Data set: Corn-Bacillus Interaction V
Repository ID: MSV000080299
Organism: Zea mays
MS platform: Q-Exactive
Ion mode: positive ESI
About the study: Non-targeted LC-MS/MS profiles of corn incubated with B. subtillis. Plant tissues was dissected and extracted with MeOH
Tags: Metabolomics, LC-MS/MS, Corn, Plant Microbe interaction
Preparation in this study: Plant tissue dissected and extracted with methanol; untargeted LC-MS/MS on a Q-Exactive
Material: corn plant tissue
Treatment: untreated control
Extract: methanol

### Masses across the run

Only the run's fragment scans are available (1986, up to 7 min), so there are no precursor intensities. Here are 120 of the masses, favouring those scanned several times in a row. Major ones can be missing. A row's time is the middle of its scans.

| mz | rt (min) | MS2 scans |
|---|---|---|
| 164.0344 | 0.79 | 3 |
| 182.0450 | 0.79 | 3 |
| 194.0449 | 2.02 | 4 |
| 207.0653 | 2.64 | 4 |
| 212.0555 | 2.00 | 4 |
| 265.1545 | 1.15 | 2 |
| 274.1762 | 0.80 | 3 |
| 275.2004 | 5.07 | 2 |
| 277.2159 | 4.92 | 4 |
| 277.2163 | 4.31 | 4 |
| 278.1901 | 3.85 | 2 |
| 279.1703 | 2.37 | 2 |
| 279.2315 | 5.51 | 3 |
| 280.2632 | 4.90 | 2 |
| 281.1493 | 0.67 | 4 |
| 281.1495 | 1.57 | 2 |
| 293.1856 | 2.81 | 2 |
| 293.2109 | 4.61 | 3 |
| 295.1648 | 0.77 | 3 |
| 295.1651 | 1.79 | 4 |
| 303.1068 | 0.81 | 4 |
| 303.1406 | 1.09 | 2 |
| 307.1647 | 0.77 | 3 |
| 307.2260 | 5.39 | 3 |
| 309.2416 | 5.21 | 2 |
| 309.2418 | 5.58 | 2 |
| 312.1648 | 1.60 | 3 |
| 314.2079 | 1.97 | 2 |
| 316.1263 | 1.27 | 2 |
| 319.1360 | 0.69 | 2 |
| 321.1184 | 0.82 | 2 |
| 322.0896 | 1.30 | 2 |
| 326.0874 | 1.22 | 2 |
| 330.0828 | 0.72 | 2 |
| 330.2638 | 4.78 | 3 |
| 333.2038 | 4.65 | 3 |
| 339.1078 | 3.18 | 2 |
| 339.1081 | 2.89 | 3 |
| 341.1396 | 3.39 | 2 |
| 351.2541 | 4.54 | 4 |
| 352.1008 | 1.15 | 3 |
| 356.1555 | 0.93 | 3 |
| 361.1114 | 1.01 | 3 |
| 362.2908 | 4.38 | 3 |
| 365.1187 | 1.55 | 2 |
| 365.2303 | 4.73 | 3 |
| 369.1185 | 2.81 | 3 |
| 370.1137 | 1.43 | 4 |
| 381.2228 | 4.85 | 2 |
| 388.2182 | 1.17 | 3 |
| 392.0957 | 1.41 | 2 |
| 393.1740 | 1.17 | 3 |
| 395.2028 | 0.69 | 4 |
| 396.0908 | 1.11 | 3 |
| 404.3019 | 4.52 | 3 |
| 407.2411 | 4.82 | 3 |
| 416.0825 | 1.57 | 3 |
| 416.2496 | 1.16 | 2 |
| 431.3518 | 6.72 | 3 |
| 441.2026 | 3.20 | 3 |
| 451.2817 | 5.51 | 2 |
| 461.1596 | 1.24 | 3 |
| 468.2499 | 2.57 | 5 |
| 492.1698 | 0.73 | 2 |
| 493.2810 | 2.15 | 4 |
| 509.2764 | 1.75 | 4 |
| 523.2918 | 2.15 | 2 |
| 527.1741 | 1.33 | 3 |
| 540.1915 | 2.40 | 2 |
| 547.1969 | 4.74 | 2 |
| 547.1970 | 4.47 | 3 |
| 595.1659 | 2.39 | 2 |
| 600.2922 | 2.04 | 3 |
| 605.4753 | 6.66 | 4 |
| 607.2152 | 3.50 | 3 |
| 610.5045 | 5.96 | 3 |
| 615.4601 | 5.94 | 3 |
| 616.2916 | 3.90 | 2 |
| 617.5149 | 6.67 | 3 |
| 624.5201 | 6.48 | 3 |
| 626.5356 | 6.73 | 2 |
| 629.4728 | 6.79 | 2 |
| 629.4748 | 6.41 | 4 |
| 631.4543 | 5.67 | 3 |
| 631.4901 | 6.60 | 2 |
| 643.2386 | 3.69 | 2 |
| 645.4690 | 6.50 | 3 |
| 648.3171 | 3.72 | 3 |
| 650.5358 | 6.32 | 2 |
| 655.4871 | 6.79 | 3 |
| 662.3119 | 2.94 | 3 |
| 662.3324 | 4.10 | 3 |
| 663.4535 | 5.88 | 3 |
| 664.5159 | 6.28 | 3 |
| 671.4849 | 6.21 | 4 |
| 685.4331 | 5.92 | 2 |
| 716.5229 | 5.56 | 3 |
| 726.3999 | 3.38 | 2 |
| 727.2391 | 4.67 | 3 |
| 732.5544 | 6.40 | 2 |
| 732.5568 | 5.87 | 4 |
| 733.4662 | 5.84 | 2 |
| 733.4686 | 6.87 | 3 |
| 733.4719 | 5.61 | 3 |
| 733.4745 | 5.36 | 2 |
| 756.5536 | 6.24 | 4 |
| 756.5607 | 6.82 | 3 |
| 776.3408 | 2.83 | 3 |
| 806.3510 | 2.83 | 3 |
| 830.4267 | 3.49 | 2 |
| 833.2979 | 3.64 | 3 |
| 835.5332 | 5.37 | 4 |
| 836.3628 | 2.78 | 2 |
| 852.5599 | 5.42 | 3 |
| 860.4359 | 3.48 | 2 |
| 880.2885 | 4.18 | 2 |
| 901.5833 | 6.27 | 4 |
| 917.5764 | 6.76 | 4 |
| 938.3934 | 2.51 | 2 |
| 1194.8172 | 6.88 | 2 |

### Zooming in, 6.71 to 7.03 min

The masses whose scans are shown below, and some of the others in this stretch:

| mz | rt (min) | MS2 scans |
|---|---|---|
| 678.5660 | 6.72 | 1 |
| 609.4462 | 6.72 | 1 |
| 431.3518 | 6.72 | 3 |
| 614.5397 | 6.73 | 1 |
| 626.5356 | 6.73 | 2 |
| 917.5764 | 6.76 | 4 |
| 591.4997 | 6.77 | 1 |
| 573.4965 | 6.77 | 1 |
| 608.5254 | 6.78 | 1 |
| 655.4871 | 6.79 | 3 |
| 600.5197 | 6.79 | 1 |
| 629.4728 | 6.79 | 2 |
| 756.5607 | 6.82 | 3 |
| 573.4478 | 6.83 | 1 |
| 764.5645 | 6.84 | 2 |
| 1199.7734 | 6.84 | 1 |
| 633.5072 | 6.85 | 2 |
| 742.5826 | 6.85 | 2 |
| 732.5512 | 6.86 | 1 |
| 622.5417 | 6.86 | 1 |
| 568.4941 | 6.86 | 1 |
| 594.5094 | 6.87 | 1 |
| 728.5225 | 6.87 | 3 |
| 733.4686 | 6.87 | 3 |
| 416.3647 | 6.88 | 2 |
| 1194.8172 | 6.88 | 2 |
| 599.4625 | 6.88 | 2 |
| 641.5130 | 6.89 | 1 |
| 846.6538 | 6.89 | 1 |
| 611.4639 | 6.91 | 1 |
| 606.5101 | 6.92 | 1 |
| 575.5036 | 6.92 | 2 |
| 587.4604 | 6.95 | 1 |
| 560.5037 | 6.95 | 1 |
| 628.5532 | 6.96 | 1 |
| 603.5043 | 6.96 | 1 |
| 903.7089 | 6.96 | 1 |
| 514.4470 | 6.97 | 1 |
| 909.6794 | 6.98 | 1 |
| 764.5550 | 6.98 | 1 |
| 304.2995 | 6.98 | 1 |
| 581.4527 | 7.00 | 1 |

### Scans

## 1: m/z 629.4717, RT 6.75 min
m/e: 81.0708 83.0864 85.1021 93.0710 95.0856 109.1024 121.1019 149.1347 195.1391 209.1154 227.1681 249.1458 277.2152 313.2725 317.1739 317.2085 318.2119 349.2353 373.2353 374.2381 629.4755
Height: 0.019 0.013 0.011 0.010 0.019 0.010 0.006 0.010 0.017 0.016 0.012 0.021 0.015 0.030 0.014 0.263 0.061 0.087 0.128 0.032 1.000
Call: Ion formula probably C37H66NaO6+.
Assigned peaks:
  81.0708: C6H9+
  83.0864: C6H11+
  85.1021: C6H13+
  95.0856: C7H11+
  195.1391: C12H19O2+
  209.1154: C10H18NaO3+
  249.1458: C13H22NaO3+
  313.2725: C19H37O3+
  317.2085: C18H30NaO3+
  373.2353: C21H34NaO4+
  629.4755: precursor

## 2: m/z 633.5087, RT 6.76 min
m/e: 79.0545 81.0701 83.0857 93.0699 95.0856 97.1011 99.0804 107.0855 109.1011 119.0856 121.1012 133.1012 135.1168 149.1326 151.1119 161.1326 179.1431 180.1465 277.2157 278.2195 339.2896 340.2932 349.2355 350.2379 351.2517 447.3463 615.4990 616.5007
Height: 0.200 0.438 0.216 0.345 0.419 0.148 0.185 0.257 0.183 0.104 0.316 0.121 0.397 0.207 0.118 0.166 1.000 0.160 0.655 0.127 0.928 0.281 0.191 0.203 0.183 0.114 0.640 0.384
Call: Ion formula probably C39H69O6+.
Assigned peaks:
  79.0545: C6H7+
  81.0701: C6H9+
  83.0857: C6H11+
  93.0699: C7H9+
  95.0856: C7H11+
  97.1011: C7H13+
  99.0804: C6H11O+
  107.0855: C8H11+
  109.1011: C8H13+
  119.0856: C9H11+
  121.1012: C9H13+
  133.1012: C10H13+
  135.1168: C10H15+
  149.1326: C11H17+
  151.1119: C10H15O+
  161.1326: C12H17+
  179.1431: C12H19O+
  277.2157: C18H29O2+
  339.2896: C21H39O3+
  349.2355: C21H33O4+
  351.2517: C21H35O4+
  447.3463: C28H47O4+
  615.4990: C39H67O5+

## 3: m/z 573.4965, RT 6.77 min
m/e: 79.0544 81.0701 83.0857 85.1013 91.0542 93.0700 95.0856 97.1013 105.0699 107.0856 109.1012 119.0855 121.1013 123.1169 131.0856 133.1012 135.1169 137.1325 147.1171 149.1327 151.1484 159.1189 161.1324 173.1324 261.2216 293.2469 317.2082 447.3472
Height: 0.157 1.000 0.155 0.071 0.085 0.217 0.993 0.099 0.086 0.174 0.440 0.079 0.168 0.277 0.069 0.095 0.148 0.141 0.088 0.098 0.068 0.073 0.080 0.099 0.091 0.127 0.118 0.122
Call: Fragments with one fitting formula: 173.1324 C13H17+, 161.1324 C12H17+, 151.1484 C11H19+, 149.1327 C11H17+, 147.1171 C11H15+, 137.1325 C10H17+, 135.1169 C10H15+, 133.1012 C10H13+, 131.0856 C10H11+, 123.1169 C9H15+, 121.1013 C9H13+, 119.0855 C9H11+, 109.1012 C8H13+, 107.0856 C8H11+, 105.0699 C8H9+, 97.1013 C7H13+, 95.0856 C7H11+, 93.0700 C7H9+, 91.0542 C7H7+, 85.1013 C6H13+, 83.0857 C6H11+, 81.0701 C6H9+, 79.0544 C6H7+.

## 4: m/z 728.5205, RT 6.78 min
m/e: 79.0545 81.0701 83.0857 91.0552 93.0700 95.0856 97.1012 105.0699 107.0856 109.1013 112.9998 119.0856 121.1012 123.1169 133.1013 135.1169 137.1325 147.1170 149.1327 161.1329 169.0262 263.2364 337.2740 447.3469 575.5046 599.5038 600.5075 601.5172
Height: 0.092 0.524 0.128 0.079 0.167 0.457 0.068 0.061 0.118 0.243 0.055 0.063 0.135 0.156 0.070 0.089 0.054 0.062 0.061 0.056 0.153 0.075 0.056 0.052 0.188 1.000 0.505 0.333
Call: Likely CCCCCC=CCC=CCCCCCCCC(=O)OCC(COP(=O)(O)OC)OC(=O)CCCCCCCC=CCC=CCCCCC or a close isomer (C40H71O8P, [M+NH4]+).
Assigned peaks:
  79.0545: C6H7+
  81.0701: C6H9+
  83.0857: C6H11+
  91.0552: C7H7+
  93.0700: C7H9+
  95.0856: C7H11+
  97.1012: C7H13+
  105.0699: C8H9+
  107.0856: C8H11+
  109.1013: C8H13+
  112.9998: CH6O4P+
  119.0856: C9H11+
  121.1012: C9H13+
  123.1169: C9H15+
  133.1013: C10H13+
  135.1169: C10H15+
  137.1325: C10H17+
  147.1170: C11H15+
  149.1327: C11H17+
  161.1329: C12H17+
  169.0262: C4H10O5P+
  263.2364: C18H31O+
  337.2740: C21H37O3+
  447.3469: C28H47O4+
  575.5046: C37H67O4+
  599.5038: C39H67O4+
  600.5075: C39H68O4+•
  601.5172: C39H69O4+

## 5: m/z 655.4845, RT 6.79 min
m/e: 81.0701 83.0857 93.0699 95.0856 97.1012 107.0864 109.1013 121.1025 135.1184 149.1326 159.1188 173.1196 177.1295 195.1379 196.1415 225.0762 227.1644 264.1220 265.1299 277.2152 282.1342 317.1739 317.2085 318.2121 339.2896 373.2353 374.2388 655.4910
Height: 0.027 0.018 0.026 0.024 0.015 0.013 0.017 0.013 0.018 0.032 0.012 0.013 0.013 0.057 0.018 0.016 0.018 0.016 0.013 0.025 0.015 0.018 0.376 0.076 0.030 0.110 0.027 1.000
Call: Fragments with one fitting formula: 149.1326 C11H17+, 95.0856 C7H11+, 93.0699 C7H9+, 81.0701 C6H9+.

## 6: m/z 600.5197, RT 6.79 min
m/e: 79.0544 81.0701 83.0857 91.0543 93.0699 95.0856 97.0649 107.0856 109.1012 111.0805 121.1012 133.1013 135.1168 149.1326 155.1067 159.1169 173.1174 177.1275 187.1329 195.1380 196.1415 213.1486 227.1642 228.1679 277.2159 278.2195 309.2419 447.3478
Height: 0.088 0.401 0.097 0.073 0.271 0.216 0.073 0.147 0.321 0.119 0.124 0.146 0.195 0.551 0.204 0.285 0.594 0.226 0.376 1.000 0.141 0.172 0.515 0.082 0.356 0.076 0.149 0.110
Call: Ion formula probably C35H70NO6+.
Assigned peaks:
  79.0544: C6H7+
  81.0701: C6H9+
  83.0857: C6H11+
  91.0543: C7H7+
  93.0699: C7H9+
  95.0856: C7H11+
  97.0649: C6H9O+
  107.0856: C8H11+
  109.1012: C8H13+
  111.0805: C7H11O+
  121.1012: C9H13+
  133.1013: C10H13+
  135.1168: C10H15+
  149.1326: C11H17+
  155.1067: C9H15O2+
  159.1169: C12H15+
  173.1174: C9H17O3+
  177.1275: C12H17O+
  187.1329: C10H19O3+
  195.1380: C12H19O2+
  213.1486: C12H21O3+
  227.1642: C13H23O3+
  277.2159: C18H29O2+
  309.2419: C19H33O3+

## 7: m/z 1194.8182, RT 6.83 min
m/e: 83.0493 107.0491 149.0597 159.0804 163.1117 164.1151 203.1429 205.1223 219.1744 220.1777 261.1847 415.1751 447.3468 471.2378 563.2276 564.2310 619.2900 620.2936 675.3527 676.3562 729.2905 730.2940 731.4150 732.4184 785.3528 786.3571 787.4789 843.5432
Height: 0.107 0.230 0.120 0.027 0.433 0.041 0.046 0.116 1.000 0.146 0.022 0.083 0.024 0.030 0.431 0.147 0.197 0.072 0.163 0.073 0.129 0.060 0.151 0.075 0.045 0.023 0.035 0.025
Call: [M+NH4]+ of C73H108O12, probably Antioxidant 1010, CC(C)(C)c1cc(CCC(=O)OCC(COC(=O)CCc2cc(C(C)(C)C)c(O)c(C(C)(C)C)c2)(COC(=O)CCc2cc(C(C)(C)C)c(O)c(C(C)(C)C)c2)COC(=O)CCc2cc(C(C)(C)C)c(O)c(C(C)(C)C)c2)cc(C(C)(C)C)c1O.
Chance of each structure for C73H108O12 [M+NH4]+:
  Antioxidant 1010, CC(C)(C)c1cc(CCC(=O)OCC(COC(=O)CCc2cc(C(C)(C)C)c(O)c(C(C)(C)C)c2)(COC(=O)CCc2cc(C(C)(C)C)c(O)c(C(C)(C)C)c2)COC(=O)CCc2cc(C(C)(C)C)c(O)c(C(C)(C)C)c2)cc(C(C)(C)C)c1O (0.84)
  other (0.16)
Assigned peaks:
  83.0493: C5H7O+
  107.0491: C7H7O+ hydroxybenzyl
  149.0597: C9H9O2+
  163.1117: C11H15O+
  203.1429: C14H19O+
  205.1223: C13H17O2+
  219.1744: C15H23O+
  415.1751: C23H27O7+
  675.3527: C40H51O9+
  729.2905: C41H45O12+
  731.4150: C44H59O9+
  785.3528: C45H53O12+

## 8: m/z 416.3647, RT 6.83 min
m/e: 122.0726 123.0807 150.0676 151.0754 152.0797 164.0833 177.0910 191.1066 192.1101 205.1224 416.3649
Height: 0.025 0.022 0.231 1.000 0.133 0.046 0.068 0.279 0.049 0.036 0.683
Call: Ranked ion formulas (unconfirmed): C24H51NO2P+, score 0.09.

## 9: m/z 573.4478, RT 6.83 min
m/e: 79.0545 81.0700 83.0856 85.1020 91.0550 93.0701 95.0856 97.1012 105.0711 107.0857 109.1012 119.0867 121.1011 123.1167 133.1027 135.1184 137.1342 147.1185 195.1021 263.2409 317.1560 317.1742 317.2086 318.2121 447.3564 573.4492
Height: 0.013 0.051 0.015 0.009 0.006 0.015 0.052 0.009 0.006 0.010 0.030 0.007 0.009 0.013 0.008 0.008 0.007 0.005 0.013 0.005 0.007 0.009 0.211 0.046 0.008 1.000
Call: Ion formula probably C34H62NaO5+.
Assigned peaks:
  79.0545: C6H7+
  81.0700: C6H9+
  83.0856: C6H11+
  85.1020: C6H13+
  93.0701: C7H9+
  95.0856: C7H11+
  97.1012: C7H13+
  107.0857: C8H11+
  109.1012: C8H13+
  121.1011: C9H13+
  123.1167: C9H15+
  195.1021: C11H15O3+
  317.1742: C17H26NaO4+
  317.2086: C18H30NaO3+
  573.4492: precursor

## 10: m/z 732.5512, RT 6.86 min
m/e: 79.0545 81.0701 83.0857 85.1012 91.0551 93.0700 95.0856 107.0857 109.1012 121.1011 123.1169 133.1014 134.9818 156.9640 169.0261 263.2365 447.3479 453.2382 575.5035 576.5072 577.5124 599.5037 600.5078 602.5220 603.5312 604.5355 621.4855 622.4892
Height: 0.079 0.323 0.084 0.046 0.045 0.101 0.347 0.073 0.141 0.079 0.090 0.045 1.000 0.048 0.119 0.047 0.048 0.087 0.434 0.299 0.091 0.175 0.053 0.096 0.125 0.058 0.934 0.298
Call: Ion formula probably C40H79NO8P+.
Assigned peaks:
  79.0545: C6H7+
  81.0701: C6H9+
  83.0857: C6H11+
  85.1012: C6H13+
  91.0551: C7H7+
  93.0700: C7H9+
  95.0856: C7H11+
  107.0857: C8H11+
  109.1012: C8H13+
  121.1011: C9H13+
  123.1169: C9H15+
  133.1014: C10H13+
  169.0261: C4H10O5P+
  263.2365: C18H31O+
  575.5035: C37H67O4+
  599.5037: C39H67O4+
  603.5312: C39H71O4+
  621.4855: C34H70O7P+

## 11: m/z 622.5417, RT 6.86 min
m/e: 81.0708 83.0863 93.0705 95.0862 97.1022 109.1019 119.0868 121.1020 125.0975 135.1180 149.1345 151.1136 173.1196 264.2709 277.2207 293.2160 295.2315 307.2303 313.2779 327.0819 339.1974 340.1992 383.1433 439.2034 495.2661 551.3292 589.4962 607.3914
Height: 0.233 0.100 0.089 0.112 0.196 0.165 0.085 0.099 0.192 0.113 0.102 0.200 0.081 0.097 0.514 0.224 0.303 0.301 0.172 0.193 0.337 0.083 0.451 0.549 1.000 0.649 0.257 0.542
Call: Ion formula probably C38H72NO5+. Much of the strong signal is not assigned to this ion.

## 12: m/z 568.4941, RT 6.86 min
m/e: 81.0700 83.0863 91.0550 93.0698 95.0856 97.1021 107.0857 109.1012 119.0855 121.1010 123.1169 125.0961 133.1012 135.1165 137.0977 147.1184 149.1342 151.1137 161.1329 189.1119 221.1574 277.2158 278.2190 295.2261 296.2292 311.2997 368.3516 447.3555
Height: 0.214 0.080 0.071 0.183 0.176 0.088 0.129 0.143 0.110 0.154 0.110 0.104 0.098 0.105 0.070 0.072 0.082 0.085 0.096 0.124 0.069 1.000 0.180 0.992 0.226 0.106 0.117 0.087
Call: Ion C34H66NO5+, likely [M+NH4]+ of C34H62O5; structure open.
Assigned peaks:
  81.0700: C6H9+
  83.0863: C6H11+
  91.0550: C7H7+
  93.0698: C7H9+
  95.0856: C7H11+
  97.1021: C7H13+
  107.0857: C8H11+
  109.1012: C8H13+
  119.0855: C9H11+
  121.1010: C9H13+
  123.1169: C9H15+
  125.0961: C8H13O+
  133.1012: C10H13+
  135.1165: C10H15+
  161.1329: C12H17+
  189.1119: C9H17O4+
  277.2158: C18H29O2+
  295.2261: C18H31O3+
  368.3516: C23H46NO2+

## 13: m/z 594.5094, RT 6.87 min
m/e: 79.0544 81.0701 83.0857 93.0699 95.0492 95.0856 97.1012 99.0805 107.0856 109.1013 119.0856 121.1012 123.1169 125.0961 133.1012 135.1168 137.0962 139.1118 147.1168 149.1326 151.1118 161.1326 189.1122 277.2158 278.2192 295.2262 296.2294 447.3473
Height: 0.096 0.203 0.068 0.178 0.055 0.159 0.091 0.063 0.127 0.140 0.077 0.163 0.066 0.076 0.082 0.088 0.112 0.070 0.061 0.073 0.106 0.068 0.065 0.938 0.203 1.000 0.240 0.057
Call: Ion C36H68NO5+, likely [M+NH4]+ of C36H64O5; structure open.
Assigned peaks:
  79.0544: C6H7+
  81.0701: C6H9+
  83.0857: C6H11+
  93.0699: C7H9+
  95.0492: C6H7O+
  95.0856: C7H11+
  97.1012: C7H13+
  99.0805: C6H11O+
  107.0856: C8H11+
  109.1013: C8H13+
  119.0856: C9H11+
  121.1012: C9H13+
  123.1169: C9H15+
  125.0961: C8H13O+
  133.1012: C10H13+
  135.1168: C10H15+
  137.0962: C9H13O+
  139.1118: C9H15O+
  147.1168: C11H15+
  149.1326: C11H17+
  151.1118: C10H15O+
  161.1326: C12H17+
  189.1122: C9H17O4+
  277.2158: C18H29O2+
  295.2262: C18H31O3+

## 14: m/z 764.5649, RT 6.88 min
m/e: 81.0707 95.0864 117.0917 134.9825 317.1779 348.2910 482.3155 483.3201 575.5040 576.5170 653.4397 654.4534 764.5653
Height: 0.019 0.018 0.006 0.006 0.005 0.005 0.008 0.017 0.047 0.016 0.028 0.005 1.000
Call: Ion formula probably C42H79NNaO9+. A better scan would help confirm this.
Assigned peaks:
  81.0707: C6H9+
  95.0864: C7H11+
  117.0917: C6H13O2+
  317.1779: C22H23NO+•
  348.2910: C22H38NO2+
  654.4534: C34H65NNaO9+
  764.5653: precursor

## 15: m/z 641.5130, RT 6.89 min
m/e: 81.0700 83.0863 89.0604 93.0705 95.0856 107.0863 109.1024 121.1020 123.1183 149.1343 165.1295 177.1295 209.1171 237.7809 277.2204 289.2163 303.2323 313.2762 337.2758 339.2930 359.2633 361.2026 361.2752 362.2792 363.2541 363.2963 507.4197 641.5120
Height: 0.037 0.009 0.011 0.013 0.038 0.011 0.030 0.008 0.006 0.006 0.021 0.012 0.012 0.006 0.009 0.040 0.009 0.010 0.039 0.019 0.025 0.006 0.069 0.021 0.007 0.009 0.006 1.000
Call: Ion formula probably C39H70NaO5+.
Assigned peaks:
  81.0700: C6H9+
  83.0863: C6H11+
  93.0705: C7H9+
  95.0856: C7H11+
  107.0863: C8H11+
  121.1020: C9H13+
  209.1171: C12H17O3+
  289.2163: C19H29O2+
  303.2323: C20H31O2+
  337.2758: C21H37O3+
  361.2752: C23H37O3+
  363.2541: C22H35O4+
  507.4197: C33H56NaO2+
  641.5120: precursor

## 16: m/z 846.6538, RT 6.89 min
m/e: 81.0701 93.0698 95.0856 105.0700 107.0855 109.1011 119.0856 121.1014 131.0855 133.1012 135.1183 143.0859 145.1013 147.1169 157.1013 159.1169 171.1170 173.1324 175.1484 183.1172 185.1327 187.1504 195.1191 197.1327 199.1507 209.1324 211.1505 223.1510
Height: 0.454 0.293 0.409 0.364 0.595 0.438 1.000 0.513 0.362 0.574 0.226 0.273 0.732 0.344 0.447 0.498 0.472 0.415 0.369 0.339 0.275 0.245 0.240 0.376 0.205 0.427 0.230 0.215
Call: Fragments with one fitting formula: 173.1324 C13H17+, 171.1170 C13H15+, 159.1169 C12H15+, 157.1013 C12H13+, 147.1169 C11H15+, 145.1013 C11H13+, 143.0859 C11H11+, 133.1012 C10H13+, 131.0855 C10H11+, 121.1014 C9H13+, 119.0856 C9H11+, 109.1011 C8H13+, 107.0855 C8H11+, 105.0700 C8H9+, 95.0856 C7H11+, 93.0698 C7H9+, 81.0701 C6H9+.

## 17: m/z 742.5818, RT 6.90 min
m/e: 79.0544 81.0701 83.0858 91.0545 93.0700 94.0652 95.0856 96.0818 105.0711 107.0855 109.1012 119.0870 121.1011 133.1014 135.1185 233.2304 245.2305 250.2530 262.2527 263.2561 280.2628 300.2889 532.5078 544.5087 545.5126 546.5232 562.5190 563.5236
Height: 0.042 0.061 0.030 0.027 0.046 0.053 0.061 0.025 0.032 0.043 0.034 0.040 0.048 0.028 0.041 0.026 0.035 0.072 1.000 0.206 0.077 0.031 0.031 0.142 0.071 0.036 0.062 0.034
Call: [M+H]+ of HexCer 36:2;O3, C42H79NO9.
Assigned peaks:
  79.0544: C6H7+
  81.0701: C6H9+
  93.0700: C7H9+
  94.0652: C6H8N+
  95.0856: C7H11+
  107.0855: C8H11+
  121.1011: C9H13+
  250.2530: C17H32N+
  262.2527: C18H32N+
  280.2628: C18H34NO+
  544.5087: C36H66NO2+
  545.5126: C33H69O5+
  562.5190: C36H68NO3+

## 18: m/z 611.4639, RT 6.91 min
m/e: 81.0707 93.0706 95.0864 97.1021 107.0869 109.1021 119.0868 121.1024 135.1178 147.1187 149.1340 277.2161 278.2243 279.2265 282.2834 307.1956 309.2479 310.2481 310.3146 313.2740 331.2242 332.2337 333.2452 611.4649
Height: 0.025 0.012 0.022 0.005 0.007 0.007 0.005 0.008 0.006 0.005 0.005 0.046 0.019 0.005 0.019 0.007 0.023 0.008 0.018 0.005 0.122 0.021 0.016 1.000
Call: Ion formula probably C37H64NaO5+.
Assigned peaks:
  81.0707: C6H9+
  93.0706: C7H9+
  95.0864: C7H11+
  97.1021: C7H13+
  109.1021: C8H13+
  135.1178: C10H15+
  277.2161: C18H29O2+
  278.2243: C18H30O2+•
  313.2740: C19H37O3+
  331.2242: C19H32NaO3+
  611.4649: precursor

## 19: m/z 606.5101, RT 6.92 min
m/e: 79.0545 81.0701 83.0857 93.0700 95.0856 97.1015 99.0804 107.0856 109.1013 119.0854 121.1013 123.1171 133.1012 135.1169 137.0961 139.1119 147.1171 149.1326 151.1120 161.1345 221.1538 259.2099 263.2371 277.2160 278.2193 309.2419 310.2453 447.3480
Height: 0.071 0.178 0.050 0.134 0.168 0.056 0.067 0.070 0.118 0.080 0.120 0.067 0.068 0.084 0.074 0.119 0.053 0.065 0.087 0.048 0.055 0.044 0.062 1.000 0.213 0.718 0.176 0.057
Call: Ion C37H68NO5+, likely [M+NH4]+ of C37H64O5; structure open. Likely class: Glycerolipids.
Assigned peaks:
  79.0545: C6H7+
  81.0701: C6H9+
  83.0857: C6H11+
  93.0700: C7H9+
  95.0856: C7H11+
  97.1015: C7H13+
  99.0804: C6H11O+
  107.0856: C8H11+
  109.1013: C8H13+
  119.0854: C9H11+
  121.1013: C9H13+
  123.1171: C9H15+
  133.1012: C10H13+
  135.1169: C10H15+
  137.0961: C9H13O+
  139.1119: C9H15O+
  147.1171: C11H15+
  149.1326: C11H17+
  151.1120: C10H15O+
  221.1538: C14H21O2+
  263.2371: C18H31O+
  277.2160: C18H29O2+
  309.2419: C19H33O3+
  447.3480: C28H47O4+

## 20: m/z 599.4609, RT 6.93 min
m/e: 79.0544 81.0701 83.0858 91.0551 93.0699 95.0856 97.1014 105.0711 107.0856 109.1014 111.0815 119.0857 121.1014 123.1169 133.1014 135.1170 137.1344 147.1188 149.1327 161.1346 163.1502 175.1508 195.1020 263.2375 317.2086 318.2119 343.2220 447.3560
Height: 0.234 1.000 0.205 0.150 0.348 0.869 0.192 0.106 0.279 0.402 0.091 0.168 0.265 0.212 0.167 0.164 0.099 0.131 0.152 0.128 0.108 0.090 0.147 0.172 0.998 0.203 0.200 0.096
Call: Comes out with scan 13, and together they fit one molecule, C36H64O5, as [M+NH4]+ there and [M+Na]+ here. So this ion is probably C36H64NaO5+.
Assigned peaks:
  79.0544: C6H7+
  81.0701: C6H9+
  83.0858: C6H11+
  91.0551: C7H7+
  93.0699: C7H9+
  95.0856: C7H11+
  97.1014: C7H13+
  107.0856: C8H11+
  109.1014: C8H13+
  111.0815: C7H11O+
  119.0857: C9H11+
  121.1014: C9H13+
  123.1169: C9H15+
  133.1014: C10H13+
  135.1170: C10H15+
  149.1327: C11H17+
  195.1020: C11H15O3+
  263.2375: C18H31O+
  317.2086: C18H30NaO3+

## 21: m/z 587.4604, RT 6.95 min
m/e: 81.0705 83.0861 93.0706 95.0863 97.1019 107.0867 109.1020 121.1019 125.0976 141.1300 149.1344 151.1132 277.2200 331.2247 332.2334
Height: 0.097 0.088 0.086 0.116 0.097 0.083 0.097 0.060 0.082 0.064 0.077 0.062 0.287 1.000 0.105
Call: Fragments with one fitting formula: 121.1019 C9H13+, 109.1020 C8H13+, 97.1019 C7H13+, 95.0863 C7H11+, 93.0706 C7H9+, 83.0861 C6H11+, 81.0705 C6H9+.

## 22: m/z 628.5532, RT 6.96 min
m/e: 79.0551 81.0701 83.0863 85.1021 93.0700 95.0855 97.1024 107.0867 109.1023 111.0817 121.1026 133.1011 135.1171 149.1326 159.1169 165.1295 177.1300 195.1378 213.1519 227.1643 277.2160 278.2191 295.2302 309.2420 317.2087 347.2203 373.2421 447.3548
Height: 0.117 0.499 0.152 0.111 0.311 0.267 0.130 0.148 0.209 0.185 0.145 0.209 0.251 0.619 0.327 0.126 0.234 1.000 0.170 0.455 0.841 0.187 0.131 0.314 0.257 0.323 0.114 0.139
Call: Ranked ion formulas (unconfirmed): C37H74NO6+, score 0.33. Fragments with one fitting formula: 159.1169 C12H15+, 149.1326 C11H17+, 135.1171 C10H15+, 133.1011 C10H13+, 95.0855 C7H11+, 93.0700 C7H9+, 85.1021 C6H13+, 83.0863 C6H11+, 81.0701 C6H9+, 79.0551 C6H7+.

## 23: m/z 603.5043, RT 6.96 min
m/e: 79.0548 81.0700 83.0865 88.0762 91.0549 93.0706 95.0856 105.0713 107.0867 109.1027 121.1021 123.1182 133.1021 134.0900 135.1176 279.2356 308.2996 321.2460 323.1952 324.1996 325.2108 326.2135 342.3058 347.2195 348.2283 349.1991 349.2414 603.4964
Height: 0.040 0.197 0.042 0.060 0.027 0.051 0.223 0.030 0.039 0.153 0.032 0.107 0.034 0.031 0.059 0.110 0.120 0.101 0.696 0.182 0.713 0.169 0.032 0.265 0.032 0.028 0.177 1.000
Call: Fragments with one fitting formula: 135.1176 C10H15+, 95.0856 C7H11+, 93.0706 C7H9+, 88.0762 C4H10NO+, 83.0865 C6H11+, 81.0700 C6H9+, 79.0548 C6H7+.

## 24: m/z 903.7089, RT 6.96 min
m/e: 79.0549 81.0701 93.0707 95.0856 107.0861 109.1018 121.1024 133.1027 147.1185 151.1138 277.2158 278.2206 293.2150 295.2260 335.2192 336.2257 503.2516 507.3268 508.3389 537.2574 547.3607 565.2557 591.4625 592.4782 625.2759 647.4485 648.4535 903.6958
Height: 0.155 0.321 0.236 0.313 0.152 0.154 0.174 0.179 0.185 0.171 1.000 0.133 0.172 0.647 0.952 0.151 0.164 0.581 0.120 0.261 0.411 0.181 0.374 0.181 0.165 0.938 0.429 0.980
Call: Fragments with one fitting formula: 109.1018 C8H13+, 107.0861 C8H11+, 95.0856 C7H11+, 93.0707 C7H9+, 81.0701 C6H9+, 79.0549 C6H7+.

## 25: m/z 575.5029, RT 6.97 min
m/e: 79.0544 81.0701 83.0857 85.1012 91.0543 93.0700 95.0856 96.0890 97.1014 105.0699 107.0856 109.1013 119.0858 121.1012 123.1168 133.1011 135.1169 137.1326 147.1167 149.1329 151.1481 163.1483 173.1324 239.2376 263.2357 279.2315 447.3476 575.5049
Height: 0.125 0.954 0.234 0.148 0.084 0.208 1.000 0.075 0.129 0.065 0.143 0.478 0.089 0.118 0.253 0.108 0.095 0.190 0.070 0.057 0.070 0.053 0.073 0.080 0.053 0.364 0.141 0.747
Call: Ion C37H67O4+, likely [M+H-H2O]+ of C37H68O5; structure open.
Assigned peaks:
  79.0544: C6H7+
  81.0701: C6H9+
  83.0857: C6H11+
  85.1012: C6H13+
  91.0543: C7H7+
  93.0700: C7H9+
  95.0856: C7H11+
  97.1014: C7H13+
  105.0699: C8H9+
  107.0856: C8H11+
  109.1013: C8H13+
  119.0858: C9H11+
  121.1012: C9H13+
  123.1168: C9H15+
  133.1011: C10H13+
  135.1169: C10H15+
  137.1326: C10H17+
  147.1167: C11H15+
  149.1329: C11H17+
  151.1481: C11H19+
  163.1483: C12H19+
  173.1324: C13H17+
  239.2376: C16H31O+
  263.2357: C18H31O+
  279.2315: C18H31O2+
  447.3476: C28H47O4+
  575.5049: precursor

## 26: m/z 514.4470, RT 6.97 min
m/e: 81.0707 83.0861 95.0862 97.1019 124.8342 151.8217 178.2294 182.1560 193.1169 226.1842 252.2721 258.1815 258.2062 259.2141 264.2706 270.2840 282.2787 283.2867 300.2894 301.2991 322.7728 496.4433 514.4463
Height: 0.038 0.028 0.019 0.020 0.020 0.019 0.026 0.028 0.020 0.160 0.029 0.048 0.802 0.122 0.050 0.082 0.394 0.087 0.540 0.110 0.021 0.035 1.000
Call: Tentatively the lipid Cer 30:1;O4 (C30H59NO5, [M+H]+).
Assigned peaks:
  81.0707: C6H9+
  258.2062: C14H28NO3+
  282.2787: C18H36NO+
  300.2894: C18H38NO2+
  514.4463: precursor

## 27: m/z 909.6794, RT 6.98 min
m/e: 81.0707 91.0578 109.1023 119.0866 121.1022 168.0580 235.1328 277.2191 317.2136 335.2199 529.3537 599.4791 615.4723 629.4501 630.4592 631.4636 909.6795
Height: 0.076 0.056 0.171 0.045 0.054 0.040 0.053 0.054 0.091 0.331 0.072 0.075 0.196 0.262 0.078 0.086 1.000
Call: Fragments with one fitting formula: 121.1022 C9H13+, 119.0866 C9H11+, 109.1023 C8H13+, 81.0707 C6H9+.

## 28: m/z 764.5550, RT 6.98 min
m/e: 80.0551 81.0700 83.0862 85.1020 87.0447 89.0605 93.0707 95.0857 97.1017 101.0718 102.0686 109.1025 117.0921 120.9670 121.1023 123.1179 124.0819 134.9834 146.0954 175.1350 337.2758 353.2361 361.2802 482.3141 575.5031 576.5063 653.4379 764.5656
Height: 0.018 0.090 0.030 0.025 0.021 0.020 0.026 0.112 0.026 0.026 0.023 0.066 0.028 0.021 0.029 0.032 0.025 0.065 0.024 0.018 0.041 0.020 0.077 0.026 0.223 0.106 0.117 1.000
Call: Fragments with one fitting formula: 123.1179 C9H15+, 117.0921 C6H13O2+, 101.0718 C4H9N2O+, 97.1017 C7H13+, 95.0857 C7H11+, 93.0707 C7H9+, 89.0605 C4H9O2+, 87.0447 C4H7O2+, 85.1020 C6H13+, 83.0862 C6H11+, 81.0700 C6H9+.

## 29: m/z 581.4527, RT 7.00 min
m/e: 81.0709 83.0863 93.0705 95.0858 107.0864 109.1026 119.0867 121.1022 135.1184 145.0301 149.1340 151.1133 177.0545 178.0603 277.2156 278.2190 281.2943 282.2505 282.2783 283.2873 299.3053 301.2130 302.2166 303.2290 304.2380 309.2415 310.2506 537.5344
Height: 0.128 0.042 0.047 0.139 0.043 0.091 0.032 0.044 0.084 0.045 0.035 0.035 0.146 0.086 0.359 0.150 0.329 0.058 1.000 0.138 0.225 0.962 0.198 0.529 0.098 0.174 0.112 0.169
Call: Ion formula probably C36H62NaO4+.
Assigned peaks:
  81.0709: C6H9+
  83.0863: C6H11+
  93.0705: C7H9+
  95.0858: C7H11+
  107.0864: C8H11+
  121.1022: C9H13+
  177.0545: C10H9O3+
  301.2130: C18H30NaO2+
  303.2290: C18H32NaO2+

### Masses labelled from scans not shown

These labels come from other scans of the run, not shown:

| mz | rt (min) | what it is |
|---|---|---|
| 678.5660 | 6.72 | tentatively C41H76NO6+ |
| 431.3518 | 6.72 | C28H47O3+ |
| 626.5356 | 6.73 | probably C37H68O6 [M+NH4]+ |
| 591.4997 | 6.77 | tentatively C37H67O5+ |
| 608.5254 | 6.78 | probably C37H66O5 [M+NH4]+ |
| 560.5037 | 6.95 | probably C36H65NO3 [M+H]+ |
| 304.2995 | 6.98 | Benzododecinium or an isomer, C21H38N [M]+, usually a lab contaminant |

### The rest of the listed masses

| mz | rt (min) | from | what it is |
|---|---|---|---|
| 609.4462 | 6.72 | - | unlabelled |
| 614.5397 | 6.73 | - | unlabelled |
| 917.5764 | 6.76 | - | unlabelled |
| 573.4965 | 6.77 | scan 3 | unlabelled |
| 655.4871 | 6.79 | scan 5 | unlabelled |
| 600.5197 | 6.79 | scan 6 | tentatively C35H70NO6+ |
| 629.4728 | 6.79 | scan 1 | tentatively C37H66NaO6+ |
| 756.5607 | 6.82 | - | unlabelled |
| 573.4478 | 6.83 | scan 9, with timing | probably [M+Na]+ of the molecule that gives 568.4941 (C34H62O5) |
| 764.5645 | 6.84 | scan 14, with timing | probably [M+Na]+ of the molecule that gives 742.5826 (HexCer 36:2;O3) |
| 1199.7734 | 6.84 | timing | probably [M+Na]+ of the molecule that gives 1194.8172 (likely Antioxidant 1010), usually a lab contaminant |
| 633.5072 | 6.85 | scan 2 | tentatively C39H69O6+ |
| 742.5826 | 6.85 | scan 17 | HexCer 36:2;O3, C42H79NO9 [M+H]+ |
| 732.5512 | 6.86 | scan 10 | tentatively C40H79NO8P+ |
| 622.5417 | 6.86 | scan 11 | tentatively C38H72NO5+ (the spectrum may be mixed) |
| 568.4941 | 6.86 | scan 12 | probably C34H62O5 [M+NH4]+ |
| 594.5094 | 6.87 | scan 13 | probably C36H64O5 [M+NH4]+ |
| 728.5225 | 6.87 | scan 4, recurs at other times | likely CCCCCC=CCC=CCCCCCCCC(=O)OCC(COP(=O)(O)OC)OC(=O)CCCCCCCC=CCC=CCCCCC or an isomer, C40H71O8P [M+NH4]+ (perhaps background, or a peak's tail) |
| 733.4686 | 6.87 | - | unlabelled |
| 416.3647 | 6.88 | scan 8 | unlabelled |
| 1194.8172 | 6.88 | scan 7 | likely Antioxidant 1010, C73H108O12 [M+NH4]+, usually a lab contaminant |
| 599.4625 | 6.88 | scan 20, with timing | probably [M+Na]+ of the molecule that gives 594.5094 (C36H64O5) |
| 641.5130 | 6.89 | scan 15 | tentatively C39H70NaO5+ |
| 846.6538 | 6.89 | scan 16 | unlabelled |
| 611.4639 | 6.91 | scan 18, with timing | probably [M+Na]+ of the molecule that gives 606.5101 (C37H64O5) |
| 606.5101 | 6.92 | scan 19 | probably C37H64O5 [M+NH4]+ |
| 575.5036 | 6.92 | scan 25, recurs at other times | probably C37H68O5 [M+H-H2O]+ (perhaps background, or a peak's tail) |
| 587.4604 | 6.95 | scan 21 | unlabelled |
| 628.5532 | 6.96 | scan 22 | unlabelled |
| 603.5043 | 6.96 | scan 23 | unlabelled |
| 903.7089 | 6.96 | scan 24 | unlabelled |
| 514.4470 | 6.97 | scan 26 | tentatively Cer 30:1;O4, C30H59NO5 [M+H]+ |
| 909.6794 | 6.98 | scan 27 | unlabelled |
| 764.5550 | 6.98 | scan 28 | unlabelled |
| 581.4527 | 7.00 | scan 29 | tentatively C36H62NaO4+ |

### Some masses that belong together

- At 6.85 min, 2 masses probably come from one molecule, HexCer 36:2;O3 (C42H79NO9): 742.5826 [M+H]+ and 764.5645 [M+Na]+.
- At 6.86 min, 2 masses probably come from one molecule, C34H62O5: 568.4941 [M+NH4]+ and 573.4478 [M+Na]+.
- At 6.87 min, 2 masses probably come from one molecule, C36H64O5: 594.5094 [M+NH4]+ and 599.4625 [M+Na]+.
- At 6.88 min, 2 masses probably come from one molecule, likely Antioxidant 1010 (C73H108O12), usually a lab contaminant: 1194.8172 [M+NH4]+ and 1199.7734 [M+Na]+.
- At 6.92 min, 2 masses probably come from one molecule, C37H64O5: 606.5101 [M+NH4]+ and 611.4639 [M+Na]+.